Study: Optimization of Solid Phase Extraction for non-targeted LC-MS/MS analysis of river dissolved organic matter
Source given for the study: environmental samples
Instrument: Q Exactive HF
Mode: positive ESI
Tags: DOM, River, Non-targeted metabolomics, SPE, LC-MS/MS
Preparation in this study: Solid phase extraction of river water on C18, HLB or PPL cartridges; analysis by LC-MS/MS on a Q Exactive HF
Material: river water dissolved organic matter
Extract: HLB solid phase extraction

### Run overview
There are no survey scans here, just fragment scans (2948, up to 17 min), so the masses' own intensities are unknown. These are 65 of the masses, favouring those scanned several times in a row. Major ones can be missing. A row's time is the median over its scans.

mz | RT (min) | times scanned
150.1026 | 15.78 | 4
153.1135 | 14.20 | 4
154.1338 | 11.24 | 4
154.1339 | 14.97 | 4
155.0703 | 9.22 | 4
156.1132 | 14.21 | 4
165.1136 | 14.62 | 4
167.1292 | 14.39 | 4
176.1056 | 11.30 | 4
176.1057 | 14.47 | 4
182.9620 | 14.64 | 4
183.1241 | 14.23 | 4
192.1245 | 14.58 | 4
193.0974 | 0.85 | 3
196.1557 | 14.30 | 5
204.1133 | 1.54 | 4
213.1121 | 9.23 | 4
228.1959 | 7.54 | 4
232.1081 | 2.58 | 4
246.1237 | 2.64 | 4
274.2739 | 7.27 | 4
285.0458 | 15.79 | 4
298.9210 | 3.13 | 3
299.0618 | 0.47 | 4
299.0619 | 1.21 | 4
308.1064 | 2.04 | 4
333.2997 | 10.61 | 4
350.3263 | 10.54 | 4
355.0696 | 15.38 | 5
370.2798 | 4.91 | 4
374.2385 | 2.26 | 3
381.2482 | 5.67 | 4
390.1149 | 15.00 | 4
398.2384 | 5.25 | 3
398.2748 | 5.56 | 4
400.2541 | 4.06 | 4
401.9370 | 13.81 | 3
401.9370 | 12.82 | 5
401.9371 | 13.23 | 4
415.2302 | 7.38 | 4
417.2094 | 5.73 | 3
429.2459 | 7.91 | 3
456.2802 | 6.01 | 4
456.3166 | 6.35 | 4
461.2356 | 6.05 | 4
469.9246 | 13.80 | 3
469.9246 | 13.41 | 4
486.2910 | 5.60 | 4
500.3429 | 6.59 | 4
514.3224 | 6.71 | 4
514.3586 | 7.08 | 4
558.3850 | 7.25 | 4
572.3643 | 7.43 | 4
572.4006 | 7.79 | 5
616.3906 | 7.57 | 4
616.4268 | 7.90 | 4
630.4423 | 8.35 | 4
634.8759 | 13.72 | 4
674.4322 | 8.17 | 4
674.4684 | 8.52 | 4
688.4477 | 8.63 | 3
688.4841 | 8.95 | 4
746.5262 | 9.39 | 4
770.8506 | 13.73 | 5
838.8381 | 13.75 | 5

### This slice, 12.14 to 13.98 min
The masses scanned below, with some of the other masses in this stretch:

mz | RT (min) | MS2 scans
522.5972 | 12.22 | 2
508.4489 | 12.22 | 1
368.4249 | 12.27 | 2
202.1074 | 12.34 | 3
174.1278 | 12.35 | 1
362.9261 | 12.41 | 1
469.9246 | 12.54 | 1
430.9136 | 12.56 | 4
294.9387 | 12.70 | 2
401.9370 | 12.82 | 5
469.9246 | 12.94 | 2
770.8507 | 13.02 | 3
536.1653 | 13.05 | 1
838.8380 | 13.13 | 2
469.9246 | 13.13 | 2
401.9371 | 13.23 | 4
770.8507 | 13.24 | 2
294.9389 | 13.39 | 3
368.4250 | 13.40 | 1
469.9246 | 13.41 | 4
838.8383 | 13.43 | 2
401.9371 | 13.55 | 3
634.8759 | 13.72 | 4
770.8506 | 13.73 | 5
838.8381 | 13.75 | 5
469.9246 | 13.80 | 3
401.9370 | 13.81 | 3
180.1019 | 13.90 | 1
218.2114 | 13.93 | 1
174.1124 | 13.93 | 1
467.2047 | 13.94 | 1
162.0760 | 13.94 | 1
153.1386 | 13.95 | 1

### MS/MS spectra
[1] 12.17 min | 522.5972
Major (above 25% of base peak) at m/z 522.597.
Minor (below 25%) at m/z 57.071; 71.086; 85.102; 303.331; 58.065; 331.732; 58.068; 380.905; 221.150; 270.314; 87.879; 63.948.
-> The ion is C36H76N+. Likely class: Organonitrogen compounds.
Candidates for C36H75N [M+H]+, with the chance of each:
- N,N-dimethyltetratriacontan-1-amine, CCCCCCCCCCCCCCCCCCCCCCCCCCCCCCCCCCN(C)C: 16%
- N-methylpentatriacontan-1-amine, CCCCCCCCCCCCCCCCCCCCCCCCCCCCCCCCCCCNC: 6%
- N,N-Didodecyl-1-dodecanamine, CCCCCCCCCCCCN(CCCCCCCCCCCC)CCCCCCCCCCCC: 6%
- hexatriacontan-1-amine, CCCCCCCCCCCCCCCCCCCCCCCCCCCCCCCCCCCCN: 6%
- none of these: 66%
Fragment ions:
- 522.597 C36H76N+ precursor
- 85.102 C6H13+
- 71.086 C5H11+
- 58.065 C3H8N+
- 57.071 C4H9+

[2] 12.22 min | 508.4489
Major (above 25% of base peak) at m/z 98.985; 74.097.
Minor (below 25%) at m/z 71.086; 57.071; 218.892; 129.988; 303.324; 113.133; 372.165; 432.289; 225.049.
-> Formula candidates: C28H63NO4P+, score 0.79. If C28H63NO4P+: fragments: 98.985 H4O4P+, 74.097 C4H12N+, 71.086 C5H11+, 57.071 C4H9+. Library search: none.

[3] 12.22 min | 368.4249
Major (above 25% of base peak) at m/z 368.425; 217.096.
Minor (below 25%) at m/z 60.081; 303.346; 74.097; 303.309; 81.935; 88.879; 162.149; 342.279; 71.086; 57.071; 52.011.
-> The ion is C25H54N+. This scan alone may not settle the call.

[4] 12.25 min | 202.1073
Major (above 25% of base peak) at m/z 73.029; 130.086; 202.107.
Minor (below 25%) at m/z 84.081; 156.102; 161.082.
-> The ion is C9H16NO4+. Likely class: Carboxylic acids and derivatives.
Fragment ions:
- 202.107 C9H16NO4+ precursor
- 130.086 C6H12NO2+ (C3H4O2 lost)
- 73.029 C3H5O2+ (C6H11NO2 lost)

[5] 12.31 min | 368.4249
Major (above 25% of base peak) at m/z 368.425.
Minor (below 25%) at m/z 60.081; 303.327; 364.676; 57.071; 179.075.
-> The ion is C25H54N+. Likely class: Organonitrogen compounds.
Candidates for C25H54N [M]+, with the chance of each:
- docosyl(trimethyl)azanium, CCCCCCCCCCCCCCCCCCCCCC[N+](C)(C)C: 28%
- none of these: 72%
Fragment ions:
- 368.425 C25H54N+ precursor
- 60.081 C3H10N+
- 57.071 C4H9+

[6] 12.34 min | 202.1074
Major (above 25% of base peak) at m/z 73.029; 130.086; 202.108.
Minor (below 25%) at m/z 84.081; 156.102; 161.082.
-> The ion is C9H16NO4+.
Fragment ions:
- 202.108 C9H16NO4+ precursor
- 130.086 C6H12NO2+ (C3H4O2 lost)
- 73.029 C3H5O2+ (C6H11NO2 lost)

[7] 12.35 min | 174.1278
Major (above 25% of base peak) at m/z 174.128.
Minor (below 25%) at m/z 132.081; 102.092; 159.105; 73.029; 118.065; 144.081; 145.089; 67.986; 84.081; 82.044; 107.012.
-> [M+H]+ of C12H15N, probably 2,2,4-Trimethyl-1,2-dihydroquinoline, CC1=CC(C)(C)Nc2ccccc21. Likely class: Quinolines and derivatives.
Candidates for C12H15N [M+H]+, with the chance of each:
- 2,2,4-Trimethyl-1,2-dihydroquinoline, CC1=CC(C)(C)Nc2ccccc21: 75%
- none of these: 25%
Fragment ions:
- 174.128 C12H16N+ precursor
- 159.105 C11H13N+•
- 145.089 C10H11N+•
- 144.081 C10H10N+ (C2H6 lost)
- 132.081 C9H10N+ (C3H6 lost)
- 118.065 C8H8N+ (C4H8 lost)
- 84.081 C5H10N+ (C7H6 lost)

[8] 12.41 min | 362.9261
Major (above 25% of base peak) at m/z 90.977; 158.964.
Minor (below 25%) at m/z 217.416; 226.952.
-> Reads as salt cluster ion.

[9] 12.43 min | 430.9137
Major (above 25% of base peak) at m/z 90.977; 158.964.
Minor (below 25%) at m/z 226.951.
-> Reads as salt cluster ion.

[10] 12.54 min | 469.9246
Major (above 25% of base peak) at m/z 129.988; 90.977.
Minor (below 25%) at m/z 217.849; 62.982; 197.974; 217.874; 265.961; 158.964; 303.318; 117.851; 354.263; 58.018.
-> Reads as inorganic or metal-containing ion.

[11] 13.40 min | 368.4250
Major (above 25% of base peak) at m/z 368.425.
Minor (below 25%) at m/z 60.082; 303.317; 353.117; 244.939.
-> The ion is C25H54N+. Likely class: Organonitrogen compounds.
Candidates for C25H54N [M]+, with the chance of each:
- docosyl(trimethyl)azanium, CCCCCCCCCCCCCCCCCCCCCC[N+](C)(C)C: 28%
- docosan-3-yl(trimethyl)azanium, CCCCCCCCCCCCCCCCCCCC(CC)[N+](C)(C)C: 5%
- docosan-6-yl(trimethyl)azanium, CCCCCCCCCCCCCCCCC(CCCCC)[N+](C)(C)C: 4%
- docosan-4-yl(trimethyl)azanium, CCCCCCCCCCCCCCCCCCC(CCC)[N+](C)(C)C: 4%
- docosan-5-yl(trimethyl)azanium, CCCCCCCCCCCCCCCCCC(CCCC)[N+](C)(C)C: 4%
- none of these: 55%
Fragment ions:
- 368.425 C25H54N+ precursor
- 60.082 C3H10N+

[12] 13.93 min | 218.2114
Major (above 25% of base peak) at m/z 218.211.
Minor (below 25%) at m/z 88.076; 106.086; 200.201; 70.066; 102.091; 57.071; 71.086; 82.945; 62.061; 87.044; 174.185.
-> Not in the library, but it fragments like Lauryldiethanolamine (CCCCCCCCCCCCN(CCO)CCO) offset by -56.0626 = -C4H8. That gives C12H27NO2 ([M+H]+). Probably C4H8 fewer (shorter chain); the site is not known. Treat the relationship as a lead only.
Fragment ions:
- 218.211 C12H28NO2+ precursor
- 200.201 C12H26NO+ (H2O lost)
- 174.185 C10H24NO+ (C2H4O lost)
- 106.086 C4H12NO2+ (C8H16 lost)
- 102.091 C5H12NO+ (C7H16O lost)
- 88.076 C4H10NO+ (C8H18O lost)
- 71.086 C5H11+ (C7H17NO2 lost)
- 70.066 C4H8N+
- 62.061 C2H8NO+ (C10H20O lost)
- 57.071 C4H9+ (C8H19NO2 lost)

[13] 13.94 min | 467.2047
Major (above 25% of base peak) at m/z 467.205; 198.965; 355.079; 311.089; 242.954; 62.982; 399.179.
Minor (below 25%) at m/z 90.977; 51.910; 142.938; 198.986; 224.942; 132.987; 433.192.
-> Formula candidates: C20H36O10P+, score 0.34. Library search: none.

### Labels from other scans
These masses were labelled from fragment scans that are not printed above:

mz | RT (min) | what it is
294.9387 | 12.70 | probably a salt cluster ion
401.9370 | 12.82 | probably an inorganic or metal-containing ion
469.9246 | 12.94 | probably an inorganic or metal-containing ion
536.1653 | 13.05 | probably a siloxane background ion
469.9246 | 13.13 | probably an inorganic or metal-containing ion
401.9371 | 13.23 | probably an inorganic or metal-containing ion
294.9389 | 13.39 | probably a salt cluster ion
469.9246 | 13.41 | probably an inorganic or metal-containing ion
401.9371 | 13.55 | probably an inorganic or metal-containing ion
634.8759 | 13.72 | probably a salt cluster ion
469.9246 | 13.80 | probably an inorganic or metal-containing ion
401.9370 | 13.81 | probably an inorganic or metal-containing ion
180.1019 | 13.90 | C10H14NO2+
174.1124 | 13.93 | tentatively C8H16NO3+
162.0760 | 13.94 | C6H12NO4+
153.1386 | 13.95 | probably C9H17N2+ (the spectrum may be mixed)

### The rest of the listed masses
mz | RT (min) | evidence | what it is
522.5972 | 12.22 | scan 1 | C36H76N+
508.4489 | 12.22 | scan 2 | unlabelled
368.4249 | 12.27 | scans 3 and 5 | probably C25H54N+
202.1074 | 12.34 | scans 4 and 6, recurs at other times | C9H16NO4+ (perhaps background, or a peak's tail)
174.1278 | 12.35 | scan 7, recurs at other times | likely 2,2,4-Trimethyl-1,2-dihydroquinoline, C12H15N [M+H]+, usually a lab contaminant (perhaps background, or a peak's tail)
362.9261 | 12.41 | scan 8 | probably a salt cluster ion
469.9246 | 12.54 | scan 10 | probably an inorganic or metal-containing ion
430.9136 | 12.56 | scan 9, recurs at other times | probably a salt cluster ion (perhaps background, or a peak's tail)
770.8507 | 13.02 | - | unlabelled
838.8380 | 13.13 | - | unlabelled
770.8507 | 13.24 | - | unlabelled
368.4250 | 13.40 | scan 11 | C25H54N+
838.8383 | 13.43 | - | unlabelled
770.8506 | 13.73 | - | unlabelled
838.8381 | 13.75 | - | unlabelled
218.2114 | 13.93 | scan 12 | probably C12H27NO2 [M+H]+
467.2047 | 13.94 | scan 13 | unlabelled